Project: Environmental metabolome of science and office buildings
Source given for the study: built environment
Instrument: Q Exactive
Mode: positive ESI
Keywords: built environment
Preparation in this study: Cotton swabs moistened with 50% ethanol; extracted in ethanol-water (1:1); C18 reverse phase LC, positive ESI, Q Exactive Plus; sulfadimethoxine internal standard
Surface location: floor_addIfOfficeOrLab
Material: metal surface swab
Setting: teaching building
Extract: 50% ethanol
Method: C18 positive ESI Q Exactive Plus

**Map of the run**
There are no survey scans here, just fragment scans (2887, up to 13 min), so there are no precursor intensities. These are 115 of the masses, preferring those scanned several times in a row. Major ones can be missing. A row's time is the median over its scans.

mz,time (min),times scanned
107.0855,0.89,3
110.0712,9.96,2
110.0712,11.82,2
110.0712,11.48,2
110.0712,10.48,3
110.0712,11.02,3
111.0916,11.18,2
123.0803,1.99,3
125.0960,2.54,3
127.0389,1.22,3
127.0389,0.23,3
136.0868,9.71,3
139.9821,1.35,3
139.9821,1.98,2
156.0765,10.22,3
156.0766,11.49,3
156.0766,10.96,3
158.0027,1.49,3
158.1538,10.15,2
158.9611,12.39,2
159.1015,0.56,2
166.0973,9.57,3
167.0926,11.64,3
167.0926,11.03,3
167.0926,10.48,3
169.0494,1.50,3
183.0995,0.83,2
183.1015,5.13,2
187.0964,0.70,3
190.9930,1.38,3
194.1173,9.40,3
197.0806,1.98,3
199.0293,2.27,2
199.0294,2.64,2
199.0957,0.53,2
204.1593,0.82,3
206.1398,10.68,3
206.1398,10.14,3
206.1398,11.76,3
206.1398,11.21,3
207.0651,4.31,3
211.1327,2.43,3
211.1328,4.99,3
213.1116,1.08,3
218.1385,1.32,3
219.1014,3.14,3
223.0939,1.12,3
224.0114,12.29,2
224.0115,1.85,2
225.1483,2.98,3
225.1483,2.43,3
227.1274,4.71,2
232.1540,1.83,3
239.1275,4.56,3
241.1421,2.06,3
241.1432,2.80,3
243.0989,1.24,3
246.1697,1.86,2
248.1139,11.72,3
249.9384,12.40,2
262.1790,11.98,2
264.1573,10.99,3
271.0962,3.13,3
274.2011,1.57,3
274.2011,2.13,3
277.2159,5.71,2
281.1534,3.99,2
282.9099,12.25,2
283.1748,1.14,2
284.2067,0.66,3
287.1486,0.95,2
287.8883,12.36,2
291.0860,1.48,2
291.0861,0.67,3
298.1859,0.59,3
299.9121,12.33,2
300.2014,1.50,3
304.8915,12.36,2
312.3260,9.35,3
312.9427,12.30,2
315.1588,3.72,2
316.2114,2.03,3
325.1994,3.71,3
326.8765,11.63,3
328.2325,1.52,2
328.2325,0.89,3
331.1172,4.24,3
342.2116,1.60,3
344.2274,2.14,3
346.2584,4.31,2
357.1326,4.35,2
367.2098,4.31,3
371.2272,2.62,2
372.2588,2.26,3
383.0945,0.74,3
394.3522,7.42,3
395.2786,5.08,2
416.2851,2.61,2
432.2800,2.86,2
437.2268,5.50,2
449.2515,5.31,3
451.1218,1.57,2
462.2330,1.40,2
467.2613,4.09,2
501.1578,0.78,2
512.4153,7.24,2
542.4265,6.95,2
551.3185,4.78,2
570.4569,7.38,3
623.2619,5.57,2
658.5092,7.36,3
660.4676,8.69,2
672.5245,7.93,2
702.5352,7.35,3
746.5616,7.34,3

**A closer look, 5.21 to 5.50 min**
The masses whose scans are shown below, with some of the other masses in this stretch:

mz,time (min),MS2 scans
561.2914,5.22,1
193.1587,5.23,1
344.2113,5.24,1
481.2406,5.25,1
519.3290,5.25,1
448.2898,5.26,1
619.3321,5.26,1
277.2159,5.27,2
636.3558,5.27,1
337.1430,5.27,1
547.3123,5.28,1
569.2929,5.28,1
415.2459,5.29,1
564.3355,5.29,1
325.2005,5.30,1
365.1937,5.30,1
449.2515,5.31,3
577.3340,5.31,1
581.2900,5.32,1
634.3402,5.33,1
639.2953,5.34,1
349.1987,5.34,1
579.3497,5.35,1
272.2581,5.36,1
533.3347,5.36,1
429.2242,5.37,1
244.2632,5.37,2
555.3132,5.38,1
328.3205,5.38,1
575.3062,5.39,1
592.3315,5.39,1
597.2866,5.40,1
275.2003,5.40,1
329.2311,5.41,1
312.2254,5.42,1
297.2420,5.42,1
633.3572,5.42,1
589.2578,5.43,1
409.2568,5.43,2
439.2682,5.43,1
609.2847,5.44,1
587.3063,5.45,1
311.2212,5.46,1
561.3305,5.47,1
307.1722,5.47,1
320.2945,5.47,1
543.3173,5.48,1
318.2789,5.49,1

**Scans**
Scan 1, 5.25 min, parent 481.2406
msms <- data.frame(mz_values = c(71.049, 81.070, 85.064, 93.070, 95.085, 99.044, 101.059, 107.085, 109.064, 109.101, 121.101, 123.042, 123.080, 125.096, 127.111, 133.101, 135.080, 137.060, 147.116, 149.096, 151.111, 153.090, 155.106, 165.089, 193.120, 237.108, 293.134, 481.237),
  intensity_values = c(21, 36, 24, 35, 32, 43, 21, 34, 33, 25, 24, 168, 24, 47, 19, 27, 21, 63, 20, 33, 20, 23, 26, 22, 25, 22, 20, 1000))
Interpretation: Small ions: 155.106 C9H15O2+, 149.096 C10H13O+, 133.101 C10H13+, 125.096 C8H13O+, 121.101 C9H13+, 109.101 C8H13+, 109.064 C7H9O+, 107.085 C8H11+, 99.044 C5H7O2+, 95.085 C7H11+, 93.070 C7H9+, 85.064 C5H9O+, 81.070 C6H9+, 71.049 C4H7O+.

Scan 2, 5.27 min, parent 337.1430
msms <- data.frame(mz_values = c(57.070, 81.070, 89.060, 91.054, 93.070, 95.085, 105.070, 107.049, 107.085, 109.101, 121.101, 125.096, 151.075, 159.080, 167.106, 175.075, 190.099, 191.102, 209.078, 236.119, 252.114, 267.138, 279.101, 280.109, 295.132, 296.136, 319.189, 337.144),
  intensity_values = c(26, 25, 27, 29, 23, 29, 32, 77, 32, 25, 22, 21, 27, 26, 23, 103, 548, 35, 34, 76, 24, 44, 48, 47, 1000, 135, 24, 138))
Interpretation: Tentative composition C21H21O4+. (p = 0.76).
Peak formulas, by exact mass:
- 107.049: C7H7O+
- 175.075: C11H11O2+ (loss of C10H10O2)
- 190.099: C12H14O2+•
- 267.138: C18H19O2+ (loss of C3H2O2)
- 279.101: C18H15O3+ (loss of C3H6O)
- 295.132: C19H19O3+ (loss of C2H2O)
- 337.144: C21H21O4+ (precursor)

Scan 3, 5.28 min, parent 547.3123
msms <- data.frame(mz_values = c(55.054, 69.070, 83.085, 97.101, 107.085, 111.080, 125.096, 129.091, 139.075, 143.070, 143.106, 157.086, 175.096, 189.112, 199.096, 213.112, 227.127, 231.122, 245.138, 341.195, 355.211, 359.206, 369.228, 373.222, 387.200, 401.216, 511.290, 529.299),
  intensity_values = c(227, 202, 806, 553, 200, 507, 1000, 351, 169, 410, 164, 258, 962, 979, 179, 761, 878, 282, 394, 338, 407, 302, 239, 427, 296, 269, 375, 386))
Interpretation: Tentative composition C27H47O11+.
Peak formulas, by exact mass:
- 55.054: C4H7+
- 69.070: C5H9+
- 83.085: C6H11+
- 97.101: C7H13+
- 107.085: C8H11+
- 111.080: C7H11O+
- 125.096: C8H13O+
- 129.091: C7H13O2+
- 139.075: C8H11O2+
- 143.070: C7H11O3+
- 143.106: C8H15O2+
- 157.086: C8H13O3+
- 175.096: C8H15O4+
- 189.112: C9H17O4+
- 199.096: C10H15O4+
- 213.112: C11H17O4+
- 227.127: C12H19O4+
- 231.122: C11H19O5+
- 245.138: C12H21O5+
- 341.195: C18H29O6+
- 355.211: C19H31O6+ (loss of C8H16O5)
- 359.206: C18H31O7+ (loss of C9H16O4)
- 373.222: C19H33O7+ (loss of C8H14O4)
- 387.200: C19H31O8+ (loss of C8H16O3)
- 401.216: C20H33O8+ (loss of C7H14O3)
- 511.290: C27H43O9+ (loss of 2 H2O)
- 529.299: C27H45O10+ (loss of H2O)

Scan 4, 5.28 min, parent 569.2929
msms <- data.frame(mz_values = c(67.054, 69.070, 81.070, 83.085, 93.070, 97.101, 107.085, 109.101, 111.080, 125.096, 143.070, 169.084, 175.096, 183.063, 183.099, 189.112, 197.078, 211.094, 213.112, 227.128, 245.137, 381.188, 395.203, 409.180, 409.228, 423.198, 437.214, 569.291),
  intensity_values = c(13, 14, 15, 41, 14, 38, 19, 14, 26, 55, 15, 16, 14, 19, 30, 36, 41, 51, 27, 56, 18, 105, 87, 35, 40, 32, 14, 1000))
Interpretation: Tentative composition C27H46NaO11+. (p = 0.64).
Peak formulas, by exact mass:
- 67.054: C5H7+
- 69.070: C5H9+
- 81.070: C6H9+
- 83.085: C6H11+
- 93.070: C7H9+
- 97.101: C7H13+
- 107.085: C8H11+
- 109.101: C8H13+
- 111.080: C7H11O+
- 125.096: C8H13O+
- 143.070: C7H11O3+
- 169.084: C7H14NaO3+
- 175.096: C8H15O4+
- 183.063: C7H12NaO4+
- 183.099: C8H16NaO3+
- 189.112: C9H17O4+
- 197.078: C8H14NaO4+
- 211.094: C9H16NaO4+
- 213.112: C11H17O4+
- 227.128: C12H19O4+
- 245.137: C12H21O5+
- 381.188: C18H30NaO7+ (loss of C9H16O4)
- 395.203: C19H32NaO7+ (loss of C8H14O4)
- 423.198: C20H32NaO8+ (loss of C7H14O3)
- 437.214: C21H34NaO8+ (loss of C6H12O3)
- 569.291: C27H46NaO11+ (precursor)

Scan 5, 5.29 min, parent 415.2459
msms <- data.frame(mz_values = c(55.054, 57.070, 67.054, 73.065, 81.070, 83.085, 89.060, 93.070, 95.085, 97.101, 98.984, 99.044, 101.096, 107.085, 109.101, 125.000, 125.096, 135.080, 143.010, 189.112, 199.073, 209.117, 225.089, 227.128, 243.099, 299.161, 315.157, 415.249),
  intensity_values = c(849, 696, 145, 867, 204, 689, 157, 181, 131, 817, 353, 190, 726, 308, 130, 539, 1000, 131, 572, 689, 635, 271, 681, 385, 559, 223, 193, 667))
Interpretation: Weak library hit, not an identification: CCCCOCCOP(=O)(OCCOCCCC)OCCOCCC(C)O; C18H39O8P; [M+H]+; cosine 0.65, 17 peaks. Ranked ion formulas (unconfirmed): C18H40O8P+ 0.12. Small ions: 135.080 C9H11O+, 125.096 C8H13O+, 109.101 C8H13+, 107.085 C8H11+, 101.096 C6H13O+, 99.044 C5H7O2+, 97.101 C7H13+, 95.085 C7H11+, 93.070 C7H9+, 89.060 C4H9O2+, 83.085 C6H11+, 81.070 C6H9+, 73.065 C4H9O+, 67.054 C5H7+, 57.070 C4H9+, 55.054 C4H7+. Often a marker: 89.060 (polyethylene glycol unit); isomers are possible.

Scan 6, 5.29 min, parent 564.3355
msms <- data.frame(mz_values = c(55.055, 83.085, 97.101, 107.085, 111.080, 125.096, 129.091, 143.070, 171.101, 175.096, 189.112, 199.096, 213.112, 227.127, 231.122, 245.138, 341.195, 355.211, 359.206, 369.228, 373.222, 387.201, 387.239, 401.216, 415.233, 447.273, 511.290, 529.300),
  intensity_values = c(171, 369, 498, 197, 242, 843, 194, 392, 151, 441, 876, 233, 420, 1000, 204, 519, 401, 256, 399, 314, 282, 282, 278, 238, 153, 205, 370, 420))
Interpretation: Tentative composition C27H50NO11+.
Peak formulas, by exact mass:
- 55.055: C4H7+
- 83.085: C6H11+
- 97.101: C7H13+
- 107.085: C8H11+
- 111.080: C7H11O+
- 125.096: C8H13O+
- 129.091: C7H13O2+
- 143.070: C7H11O3+
- 171.101: C9H15O3+
- 175.096: C8H15O4+
- 189.112: C9H17O4+
- 199.096: C10H15O4+
- 213.112: C11H17O4+
- 227.127: C12H19O4+
- 231.122: C11H19O5+
- 245.138: C12H21O5+
- 341.195: C18H29O6+
- 355.211: C19H31O6+
- 359.206: C18H31O7+
- 373.222: C19H33O7+ (loss of C8H17NO4)
- 387.201: C19H31O8+ (loss of C8H19NO3)
- 401.216: C20H33O8+ (loss of C7H17NO3)
- 415.233: C21H35O8+ (loss of C6H15NO3)
- 447.273: C26H39O6+
- 511.290: C27H43O9+ (loss of 2 H2O + NH3)
- 529.300: C27H45O10+ (loss of H2O + NH3)

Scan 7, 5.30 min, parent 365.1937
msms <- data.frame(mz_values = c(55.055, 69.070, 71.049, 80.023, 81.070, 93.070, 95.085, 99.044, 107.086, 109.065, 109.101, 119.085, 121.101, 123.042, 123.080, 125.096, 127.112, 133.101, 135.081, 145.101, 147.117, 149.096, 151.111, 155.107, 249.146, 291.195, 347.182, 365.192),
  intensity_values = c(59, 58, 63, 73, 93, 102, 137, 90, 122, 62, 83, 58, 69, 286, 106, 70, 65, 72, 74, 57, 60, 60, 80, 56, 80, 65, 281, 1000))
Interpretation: Tentative composition C18H30NaO6+. This scan alone may not settle the call. (p = 0.81).
Peak formulas, by exact mass:
- 55.055: C4H7+
- 69.070: C5H9+
- 71.049: C4H7O+
- 81.070: C6H9+
- 93.070: C7H9+
- 95.085: C7H11+
- 99.044: C5H7O2+
- 107.086: C8H11+
- 109.065: C7H9O+
- 109.101: C8H13+
- 119.085: C9H11+
- 121.101: C9H13+
- 123.042: C5H8NaO2+
- 123.080: C8H11O+
- 125.096: C8H13O+
- 127.112: C8H15O+
- 133.101: C10H13+
- 135.081: C9H11O+
- 145.101: C11H13+
- 147.117: C11H15+
- 149.096: C10H13O+
- 151.111: C10H15O+
- 155.107: C9H15O2+
- 249.146: C13H22NaO3+ (loss of C5H8O3)
- 291.195: C18H27O3+
- 347.182: C18H28NaO5+ (loss of H2O)
- 365.192: C18H30NaO6+ (precursor)

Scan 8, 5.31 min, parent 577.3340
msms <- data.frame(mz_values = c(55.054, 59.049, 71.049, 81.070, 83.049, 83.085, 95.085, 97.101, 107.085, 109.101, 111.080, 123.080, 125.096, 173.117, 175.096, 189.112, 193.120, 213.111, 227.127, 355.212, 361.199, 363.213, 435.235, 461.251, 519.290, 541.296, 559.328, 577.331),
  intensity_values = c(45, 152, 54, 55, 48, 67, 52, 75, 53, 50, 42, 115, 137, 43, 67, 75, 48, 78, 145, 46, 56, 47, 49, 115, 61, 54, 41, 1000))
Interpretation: Tentative composition C30H50NaO9+. (p = 0.56).
Peak formulas, by exact mass:
- 55.054: C4H7+
- 59.049: C3H7O+
- 71.049: C4H7O+
- 81.070: C6H9+
- 83.049: C5H7O+
- 83.085: C6H11+
- 95.085: C7H11+
- 97.101: C7H13+
- 107.085: C8H11+
- 109.101: C8H13+
- 111.080: C7H11O+
- 123.080: C8H11O+
- 125.096: C8H13O+
- 173.117: C9H17O3+
- 175.096: C8H15O4+
- 189.112: C9H17O4+
- 193.120: C10H18NaO2+
- 213.111: C11H17O4+
- 227.127: C12H19O4+
- 355.212: C19H31O6+
- 361.199: C19H30NaO5+
- 363.213: C19H32NaO5+
- 435.235: C22H36NaO7+ (loss of C8H14O2)
- 461.251: C24H38NaO7+ (loss of C6H12O2)
- 577.331: C30H50NaO9+ (precursor)

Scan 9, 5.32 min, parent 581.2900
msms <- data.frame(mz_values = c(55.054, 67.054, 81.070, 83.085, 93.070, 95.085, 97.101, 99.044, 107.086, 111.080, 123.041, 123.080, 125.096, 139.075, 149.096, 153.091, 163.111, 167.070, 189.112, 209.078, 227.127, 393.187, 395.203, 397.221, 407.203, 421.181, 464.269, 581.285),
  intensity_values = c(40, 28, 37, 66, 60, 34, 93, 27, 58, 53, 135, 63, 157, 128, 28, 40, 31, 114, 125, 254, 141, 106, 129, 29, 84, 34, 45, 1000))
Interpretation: Ranked ion formulas (unconfirmed): C32H46NaO6S+ 0.14. Small ions: 149.096 C10H13O+, 125.096 C8H13O+, 123.080 C8H11O+, 111.080 C7H11O+, 107.086 C8H11+, 99.044 C5H7O2+, 97.101 C7H13+, 95.085 C7H11+, 93.070 C7H9+, 83.085 C6H11+, 81.070 C6H9+, 67.054 C5H7+, 55.054 C4H7+.

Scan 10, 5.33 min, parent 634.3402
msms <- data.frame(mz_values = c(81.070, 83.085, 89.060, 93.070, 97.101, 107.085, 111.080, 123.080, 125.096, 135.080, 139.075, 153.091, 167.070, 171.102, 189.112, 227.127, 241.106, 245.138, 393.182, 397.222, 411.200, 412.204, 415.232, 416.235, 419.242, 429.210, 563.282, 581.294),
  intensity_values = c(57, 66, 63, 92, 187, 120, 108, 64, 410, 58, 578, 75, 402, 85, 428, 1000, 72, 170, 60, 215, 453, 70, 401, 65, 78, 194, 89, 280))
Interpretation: Tentative composition C30H52NO13+. (p = 0.69).
Peak formulas, by exact mass:
- 81.070: C6H9+
- 83.085: C6H11+
- 89.060: C4H9O2+
- 93.070: C7H9+
- 97.101: C7H13+
- 107.085: C8H11+
- 111.080: C7H11O+
- 123.080: C8H11O+
- 125.096: C8H13O+
- 135.080: C9H11O+
- 139.075: C8H11O2+
- 153.091: C9H13O2+
- 167.070: C9H11O3+
- 171.102: C9H15O3+
- 189.112: C9H17O4+
- 227.127: C12H19O4+
- 241.106: C12H17O5+
- 245.138: C12H21O5+
- 397.222: C21H33O7+
- 411.200: C21H31O8+
- 415.232: C21H35O8+
- 429.210: C21H33O9+
- 581.294: C30H45O11+ (loss of 2 H2O + NH3)

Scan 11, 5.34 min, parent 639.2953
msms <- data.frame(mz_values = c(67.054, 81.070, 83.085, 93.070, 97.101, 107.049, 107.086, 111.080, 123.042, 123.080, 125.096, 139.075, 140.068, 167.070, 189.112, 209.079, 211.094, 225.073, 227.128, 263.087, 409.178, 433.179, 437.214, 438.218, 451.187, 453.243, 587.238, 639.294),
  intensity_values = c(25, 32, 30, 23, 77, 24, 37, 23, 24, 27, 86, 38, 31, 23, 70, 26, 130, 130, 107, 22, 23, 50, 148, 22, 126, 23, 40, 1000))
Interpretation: Tentative composition C30H48NaO13+.
Peak formulas, by exact mass:
- 67.054: C5H7+
- 81.070: C6H9+
- 83.085: C6H11+
- 93.070: C7H9+
- 97.101: C7H13+
- 107.049: C7H7O+
- 107.086: C8H11+
- 111.080: C7H11O+
- 123.042: C5H8NaO2+
- 123.080: C8H11O+
- 125.096: C8H13O+
- 139.075: C8H11O2+
- 167.070: C9H11O3+
- 189.112: C9H17O4+
- 209.079: C9H14NaO4+
- 211.094: C9H16NaO4+
- 225.073: C9H14NaO5+
- 227.128: C12H19O4+
- 437.214: C21H34NaO8+
- 639.294: C30H48NaO13+ (precursor)

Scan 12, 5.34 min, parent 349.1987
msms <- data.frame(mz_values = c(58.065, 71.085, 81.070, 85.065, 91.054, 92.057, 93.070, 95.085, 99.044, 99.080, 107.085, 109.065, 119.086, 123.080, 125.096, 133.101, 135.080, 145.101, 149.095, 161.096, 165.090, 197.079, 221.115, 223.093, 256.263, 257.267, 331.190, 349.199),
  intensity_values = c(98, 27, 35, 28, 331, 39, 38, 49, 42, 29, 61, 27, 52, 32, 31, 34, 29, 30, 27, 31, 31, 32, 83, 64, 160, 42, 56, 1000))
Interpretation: Ion C18H30NaO5+, likely [M+Na]+ of C18H30O5; structure open. (p = 0.77).
Peak formulas, by exact mass:
- 71.085: C5H11+
- 81.070: C6H9+
- 85.065: C5H9O+
- 91.054: C7H7+
- 93.070: C7H9+
- 95.085: C7H11+
- 99.044: C5H7O2+
- 99.080: C6H11O+
- 107.085: C8H11+
- 109.065: C7H9O+
- 119.086: C9H11+
- 123.080: C8H11O+
- 125.096: C8H13O+
- 133.101: C10H13+
- 135.080: C9H11O+
- 145.101: C11H13+
- 149.095: C10H13O+
- 161.096: C11H13O+
- 165.090: C10H13O2+ (loss of C8H17NaO3)
- 197.079: C8H14NaO4+ (loss of C10H16O)
- 221.115: C11H18NaO3+ (loss of C7H12O2)
- 223.093: C10H16NaO4+ (loss of C8H14O)
- 349.199: C18H30NaO5+ (precursor)

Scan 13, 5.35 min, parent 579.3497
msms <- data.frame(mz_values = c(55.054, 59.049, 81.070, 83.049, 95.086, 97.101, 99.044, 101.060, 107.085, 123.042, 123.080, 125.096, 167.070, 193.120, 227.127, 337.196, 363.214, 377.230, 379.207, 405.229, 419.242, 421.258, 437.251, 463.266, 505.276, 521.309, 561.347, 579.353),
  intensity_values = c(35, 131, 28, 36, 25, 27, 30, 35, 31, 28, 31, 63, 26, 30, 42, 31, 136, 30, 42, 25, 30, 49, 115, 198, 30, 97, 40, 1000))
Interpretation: Ranked ion formulas (unconfirmed): C30H52NaO9+ 0.17. Small ions: 125.096 C8H13O+, 123.080 C8H11O+, 107.085 C8H11+, 101.060 C5H9O2+, 99.044 C5H7O2+, 97.101 C7H13+, 95.086 C7H11+, 83.049 C5H7O+, 81.070 C6H9+, 59.049 C3H7O+, 55.054 C4H7+.

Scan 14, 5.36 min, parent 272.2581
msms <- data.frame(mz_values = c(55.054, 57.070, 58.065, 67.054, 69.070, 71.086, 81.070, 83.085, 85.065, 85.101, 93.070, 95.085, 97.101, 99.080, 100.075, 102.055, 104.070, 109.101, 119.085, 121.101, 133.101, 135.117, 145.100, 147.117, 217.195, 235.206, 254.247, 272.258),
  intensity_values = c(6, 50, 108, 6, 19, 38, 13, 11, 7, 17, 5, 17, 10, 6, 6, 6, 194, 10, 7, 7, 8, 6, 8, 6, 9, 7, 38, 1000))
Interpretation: Likely 2-(Dodecyldimethylammonio)acetate, CCCCCCCCCCCC[N+](C)(C)CC(=O)[O-] or a close isomer (C16H33NO2, [M+H]+). (p = 0.80). Class: Carboxylic acids and derivatives.
Peak formulas, by exact mass:
- 57.070: C4H9+
- 58.065: C3H8N+
- 69.070: C5H9+
- 71.086: C5H11+
- 81.070: C6H9+
- 83.085: C6H11+ (loss of C10H23NO2)
- 85.101: C6H13+ (loss of C10H21NO2)
- 95.085: C7H11+
- 97.101: C7H13+ (loss of C9H21NO2)
- 104.070: C4H10NO2+ (loss of C12H24)
- 109.101: C8H13+
- 254.247: C16H32NO+ (loss of H2O)
- 272.258: C16H34NO2+ (precursor)

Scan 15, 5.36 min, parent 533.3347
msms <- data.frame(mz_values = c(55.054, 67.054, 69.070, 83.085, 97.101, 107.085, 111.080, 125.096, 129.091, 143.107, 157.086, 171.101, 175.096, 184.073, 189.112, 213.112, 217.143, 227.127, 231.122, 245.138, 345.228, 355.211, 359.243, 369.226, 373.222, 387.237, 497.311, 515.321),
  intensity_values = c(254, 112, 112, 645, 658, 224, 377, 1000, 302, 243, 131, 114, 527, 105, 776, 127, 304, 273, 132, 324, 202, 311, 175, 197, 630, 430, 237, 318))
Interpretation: Ranked ion formulas (unconfirmed): C26H50N2O7P+ 0.78; C31H46N2NaO4+ 0.14; C28H45N4O6+ 0.08. Top candidate: [M+H]+ of C26H49N2O7P. If C26H50N2O7P+: fragment formulas: 227.127 C12H19O4+, 217.143 C11H21O4+, 213.112 C11H17O4+, 189.112 C9H17O4+, 184.073 C5H15NO4P+, 175.096 C8H15O4+, 171.101 C9H15O3+, 157.086 C8H13O3+, 143.107 C8H15O2+, 129.091 C7H13O2+, 125.096 C8H13O+, 111.080 C7H11O+, 107.085 C8H11+, 97.101 C7H13+, 83.085 C6H11+, 69.070 C5H9+, 67.054 C5H7+, 55.054 C4H7+.

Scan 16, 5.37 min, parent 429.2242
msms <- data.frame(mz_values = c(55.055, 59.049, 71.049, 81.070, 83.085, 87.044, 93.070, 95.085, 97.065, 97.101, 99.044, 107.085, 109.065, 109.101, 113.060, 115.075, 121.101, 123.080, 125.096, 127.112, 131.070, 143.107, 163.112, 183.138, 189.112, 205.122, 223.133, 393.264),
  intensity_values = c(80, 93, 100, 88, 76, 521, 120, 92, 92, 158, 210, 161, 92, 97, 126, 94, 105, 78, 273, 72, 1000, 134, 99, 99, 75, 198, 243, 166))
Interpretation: Tentative composition C18H38O9P+. This scan alone may not settle the call. (p = 0.70).
Ranked candidates for C18H37O9P [M+H]+:
- 4-[2-[bis(2-butoxyethoxy)phosphoryloxy]ethoxy]butanoic acid, CCCCOCCOP(=O)(OCCOCCCC)OCCOCCCC(=O)O 25%
- something else 75%
Peak formulas, by exact mass:
- 55.055: C4H7+
- 59.049: C3H7O+
- 71.049: C4H7O+
- 81.070: C6H9+
- 83.085: C6H11+
- 87.044: C4H7O2+
- 93.070: C7H9+
- 95.085: C7H11+
- 97.065: C6H9O+
- 97.101: C7H13+
- 99.044: C5H7O2+
- 107.085: C8H11+
- 109.065: C7H9O+
- 109.101: C8H13+
- 113.060: C6H9O2+
- 115.075: C6H11O2+
- 121.101: C9H13+
- 123.080: C8H11O+
- 125.096: C8H13O+
- 127.112: C8H15O+
- 131.070: C6H11O3+
- 143.107: C8H15O2+
- 163.112: C11H15O+
- 183.138: C11H19O2+
- 189.112: C9H17O4+
- 205.122: C13H17O2+
- 223.133: C13H19O3+

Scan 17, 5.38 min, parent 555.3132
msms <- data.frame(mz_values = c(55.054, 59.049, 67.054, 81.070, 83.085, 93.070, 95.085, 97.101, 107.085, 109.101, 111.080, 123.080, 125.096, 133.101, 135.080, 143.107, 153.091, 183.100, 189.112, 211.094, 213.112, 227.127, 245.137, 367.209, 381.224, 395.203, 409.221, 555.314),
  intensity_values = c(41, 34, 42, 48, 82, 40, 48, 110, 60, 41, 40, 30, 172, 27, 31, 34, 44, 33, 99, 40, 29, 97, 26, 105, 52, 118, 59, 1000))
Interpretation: Tentative composition C27H48NaO10+.
Peak formulas, by exact mass:
- 55.054: C4H7+
- 59.049: C3H7O+
- 67.054: C5H7+
- 81.070: C6H9+
- 83.085: C6H11+
- 93.070: C7H9+
- 95.085: C7H11+
- 97.101: C7H13+
- 107.085: C8H11+
- 109.101: C8H13+
- 111.080: C7H11O+
- 123.080: C8H11O+
- 125.096: C8H13O+
- 133.101: C10H13+
- 135.080: C9H11O+
- 143.107: C8H15O2+
- 153.091: C9H13O2+
- 183.100: C8H16NaO3+
- 189.112: C9H17O4+
- 211.094: C9H16NaO4+
- 213.112: C11H17O4+
- 227.127: C12H19O4+
- 245.137: C12H21O5+
- 367.209: C18H32NaO6+ (loss of C9H16O4)
- 381.224: C19H34NaO6+ (loss of C8H14O4)
- 395.203: C19H32NaO7+ (loss of C8H16O3)
- 409.221: C20H34NaO7+ (loss of C7H14O3)
- 555.314: C27H48NaO10+ (precursor)

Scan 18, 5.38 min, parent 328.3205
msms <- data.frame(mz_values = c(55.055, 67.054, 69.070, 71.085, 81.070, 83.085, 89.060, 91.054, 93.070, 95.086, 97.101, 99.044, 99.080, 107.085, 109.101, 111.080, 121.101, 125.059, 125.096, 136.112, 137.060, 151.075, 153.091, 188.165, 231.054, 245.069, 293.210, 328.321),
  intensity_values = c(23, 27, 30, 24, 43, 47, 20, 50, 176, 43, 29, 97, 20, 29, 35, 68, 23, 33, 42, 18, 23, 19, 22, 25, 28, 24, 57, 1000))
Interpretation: Tentative composition C20H42NO2+. (p = 0.81).
Peak formulas, by exact mass:
- 55.055: C4H7+
- 67.054: C5H7+
- 69.070: C5H9+
- 71.085: C5H11+
- 81.070: C6H9+
- 83.085: C6H11+
- 91.054: C7H7+
- 93.070: C7H9+
- 95.086: C7H11+
- 97.101: C7H13+
- 99.044: C5H7O2+
- 99.080: C6H11O+
- 107.085: C8H11+
- 109.101: C8H13+
- 111.080: C7H11O+
- 121.101: C9H13+
- 125.096: C8H13O+
- 136.112: C9H14N+
- 188.165: C10H22NO2+ (loss of C10H20)
- 328.321: C20H42NO2+ (precursor)

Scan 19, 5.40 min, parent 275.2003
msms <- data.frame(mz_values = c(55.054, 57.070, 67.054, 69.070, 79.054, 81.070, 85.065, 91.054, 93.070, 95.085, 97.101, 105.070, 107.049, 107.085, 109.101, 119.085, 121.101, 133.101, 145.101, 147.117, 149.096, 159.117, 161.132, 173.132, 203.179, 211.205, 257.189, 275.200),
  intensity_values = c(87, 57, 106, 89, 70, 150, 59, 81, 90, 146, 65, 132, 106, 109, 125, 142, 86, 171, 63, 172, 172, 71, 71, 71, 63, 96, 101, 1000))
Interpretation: Composition C18H27O2+; not identified further. (p = 1.00). Class: Fatty Acyls.
Peak formulas, by exact mass:
- 55.054: C4H7+
- 57.070: C4H9+
- 67.054: C5H7+
- 69.070: C5H9+
- 79.054: C6H7+ (loss of C12H20O2)
- 81.070: C6H9+ (loss of C12H18O2)
- 85.065: C5H9O+ (loss of C13H18O)
- 91.054: C7H7+ (loss of C11H20O2)
- 93.070: C7H9+ (loss of C11H18O2)
- 95.085: C7H11+ (loss of C11H16O2)
- 97.101: C7H13+ (loss of C11H14O2)
- 105.070: C8H9+ (loss of C10H18O2)
- 107.049: C7H7O+ (loss of C11H20O)
- 107.085: C8H11+ (loss of C10H16O2)
- 109.101: C8H13+ (loss of C10H14O2)
- 119.085: C9H11+ (loss of C9H16O2)
- 121.101: C9H13+ (loss of C9H14O2)
- 133.101: C10H13+ (loss of C8H14O2)
- 145.101: C11H13+ (loss of C7H14O2)
- 147.117: C11H15+ (loss of C7H12O2)
- 149.096: C10H13O+ (loss of C8H14O)
- 159.117: C12H15+ (loss of C6H12O2)
- 161.132: C12H17+ (loss of C6H10O2)
- 173.132: C13H17+ (loss of C5H10O2)
- 203.179: C15H23+ (loss of C3H4O2)
- 257.189: C18H25O+ (loss of H2O)
- 275.200: C18H27O2+ (precursor)

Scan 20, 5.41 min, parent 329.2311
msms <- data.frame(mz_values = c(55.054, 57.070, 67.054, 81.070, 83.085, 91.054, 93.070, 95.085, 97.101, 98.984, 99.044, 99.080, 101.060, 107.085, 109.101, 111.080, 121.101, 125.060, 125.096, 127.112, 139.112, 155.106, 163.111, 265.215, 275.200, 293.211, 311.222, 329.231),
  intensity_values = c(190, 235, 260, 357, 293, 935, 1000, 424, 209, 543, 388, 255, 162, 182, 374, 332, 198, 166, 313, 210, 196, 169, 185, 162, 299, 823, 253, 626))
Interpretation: Composition C18H33O5+; not identified further. This ion alone may not settle the call. (p = 0.94).
Peak formulas, by exact mass:
- 55.054: C4H7+
- 57.070: C4H9+
- 67.054: C5H7+
- 81.070: C6H9+
- 83.085: C6H11+
- 91.054: C7H7+
- 93.070: C7H9+
- 95.085: C7H11+
- 97.101: C7H13+
- 99.044: C5H7O2+
- 99.080: C6H11O+
- 101.060: C5H9O2+
- 107.085: C8H11+
- 109.101: C8H13+
- 111.080: C7H11O+
- 121.101: C9H13+
- 125.060: C7H9O2+
- 125.096: C8H13O+
- 127.112: C8H15O+
- 139.112: C9H15O+ (loss of C9H18O4)
- 155.106: C9H15O2+ (loss of C9H18O3)
- 163.111: C11H15O+
- 265.215: C17H29O2+ (loss of CH2O2 + H2O)
- 275.200: C18H27O2+ (loss of 3 H2O)
- 293.211: C18H29O3+ (loss of 2 H2O)
- 311.222: C18H31O4+ (loss of H2O)
- 329.231: C18H33O5+ (precursor)

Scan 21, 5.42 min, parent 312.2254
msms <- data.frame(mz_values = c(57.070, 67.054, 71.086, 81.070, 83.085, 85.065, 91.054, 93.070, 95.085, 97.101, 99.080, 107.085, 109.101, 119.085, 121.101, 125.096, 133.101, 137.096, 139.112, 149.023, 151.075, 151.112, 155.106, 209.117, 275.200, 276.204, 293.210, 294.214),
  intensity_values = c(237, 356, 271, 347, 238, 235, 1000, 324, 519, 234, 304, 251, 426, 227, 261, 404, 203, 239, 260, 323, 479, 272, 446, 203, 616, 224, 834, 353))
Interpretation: Small ions: 109.101 C8H13+, 107.085 C8H11+, 99.080 C6H11O+, 97.101 C7H13+, 95.085 C7H11+, 93.070 C7H9+, 91.054 C7H7+, 85.065 C5H9O+, 83.085 C6H11+, 81.070 C6H9+, 71.086 C5H11+, 67.054 C5H7+, 57.070 C4H9+. Often a marker: 91.054 (benzyl or tropylium); isomers are possible.

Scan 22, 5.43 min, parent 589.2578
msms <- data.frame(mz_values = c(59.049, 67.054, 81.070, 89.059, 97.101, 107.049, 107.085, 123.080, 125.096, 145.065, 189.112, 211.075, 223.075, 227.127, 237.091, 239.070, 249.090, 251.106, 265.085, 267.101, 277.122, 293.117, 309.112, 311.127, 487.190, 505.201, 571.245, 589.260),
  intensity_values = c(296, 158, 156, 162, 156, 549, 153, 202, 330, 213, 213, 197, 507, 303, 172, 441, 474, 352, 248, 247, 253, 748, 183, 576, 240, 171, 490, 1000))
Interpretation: Tentative composition C38H37O6+. (p = 0.57).
Peak formulas, by exact mass:
- 59.049: C3H7O+
- 67.054: C5H7+
- 81.070: C6H9+
- 97.101: C7H13+
- 107.049: C7H7O+
- 107.085: C8H11+
- 123.080: C8H11O+
- 125.096: C8H13O+
- 145.065: C10H9O+
- 189.112: C9H17O4+
- 211.075: C14H11O2+
- 223.075: C15H11O2+
- 227.127: C12H19O4+
- 237.091: C16H13O2+
- 239.070: C15H11O3+
- 249.090: C17H13O2+
- 251.106: C17H15O2+
- 265.085: C17H13O3+
- 267.101: C17H15O3+
- 277.122: C19H17O2+
- 293.117: C19H17O3+
- 309.112: C19H17O4+
- 311.127: C19H19O4+
- 487.190: C33H27O4+ (loss of C5H10O2)
- 505.201: C33H29O5+ (loss of C5H8O)
- 589.260: C38H37O6+ (precursor)

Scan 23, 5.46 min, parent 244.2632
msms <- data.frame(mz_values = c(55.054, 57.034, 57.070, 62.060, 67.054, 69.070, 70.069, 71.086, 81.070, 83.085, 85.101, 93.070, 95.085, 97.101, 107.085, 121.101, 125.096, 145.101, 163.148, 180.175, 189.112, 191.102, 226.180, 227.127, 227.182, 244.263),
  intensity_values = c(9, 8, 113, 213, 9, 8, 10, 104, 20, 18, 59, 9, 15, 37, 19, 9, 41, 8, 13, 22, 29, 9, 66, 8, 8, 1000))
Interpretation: Ion C15H34NO+, likely [M+H]+ of C15H33NO; structure open. (p = 0.98).
Ranked candidates for C15H33NO [M+H]+:
- 2-(tridecan-2-ylamino)ethanol, CCCCCCCCCCCC(C)NCCO 23%
- something else 77%
Peak formulas, by exact mass:
- 55.054: C4H7+
- 57.070: C4H9+ (loss of C11H25NO)
- 62.060: C2H8NO+ (loss of C13H26)
- 67.054: C5H7+
- 71.086: C5H11+ (loss of C10H23NO)
- 81.070: C6H9+
- 83.085: C6H11+
- 85.101: C6H13+ (loss of C9H21NO)
- 95.085: C7H11+
- 97.101: C7H13+
- 244.263: C15H34NO+ (precursor)

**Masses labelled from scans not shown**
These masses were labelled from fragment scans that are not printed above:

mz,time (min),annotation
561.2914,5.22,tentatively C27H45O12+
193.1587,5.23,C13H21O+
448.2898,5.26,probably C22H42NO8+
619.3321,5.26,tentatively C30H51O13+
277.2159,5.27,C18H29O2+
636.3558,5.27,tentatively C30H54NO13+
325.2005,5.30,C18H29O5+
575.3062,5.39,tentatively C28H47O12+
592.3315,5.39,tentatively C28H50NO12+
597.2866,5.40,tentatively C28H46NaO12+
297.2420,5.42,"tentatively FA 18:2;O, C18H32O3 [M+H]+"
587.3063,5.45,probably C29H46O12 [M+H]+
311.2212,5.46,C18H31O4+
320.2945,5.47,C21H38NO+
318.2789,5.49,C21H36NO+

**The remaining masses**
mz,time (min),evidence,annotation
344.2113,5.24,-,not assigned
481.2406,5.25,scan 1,not assigned
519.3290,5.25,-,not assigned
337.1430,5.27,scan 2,tentatively C21H21O4+
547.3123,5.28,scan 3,tentatively C27H47O11+
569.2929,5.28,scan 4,tentatively C27H46NaO11+
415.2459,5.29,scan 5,not assigned
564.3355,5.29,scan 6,tentatively C27H50NO11+
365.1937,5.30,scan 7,tentatively C18H30NaO6+
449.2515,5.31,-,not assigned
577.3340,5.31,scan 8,tentatively C30H50NaO9+
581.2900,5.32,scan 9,not assigned
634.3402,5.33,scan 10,tentatively C30H52NO13+
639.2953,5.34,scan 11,tentatively C30H48NaO13+
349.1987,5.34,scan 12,probably C18H30O5 [M+Na]+
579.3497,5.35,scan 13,not assigned
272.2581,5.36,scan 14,"likely 2-(Dodecyldimethylammonio)acetate or an isomer, C16H33NO2 [M+H]+, usually a lab contaminant"
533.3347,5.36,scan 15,not assigned
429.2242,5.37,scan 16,tentatively C18H38O9P+
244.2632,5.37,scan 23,probably C15H33NO [M+H]+
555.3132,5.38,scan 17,tentatively C27H48NaO10+
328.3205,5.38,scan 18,tentatively C20H42NO2+
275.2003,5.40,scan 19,C18H27O2+
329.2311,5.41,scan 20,probably C18H33O5+
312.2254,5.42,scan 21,not assigned
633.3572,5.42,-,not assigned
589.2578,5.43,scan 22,tentatively C38H37O6+
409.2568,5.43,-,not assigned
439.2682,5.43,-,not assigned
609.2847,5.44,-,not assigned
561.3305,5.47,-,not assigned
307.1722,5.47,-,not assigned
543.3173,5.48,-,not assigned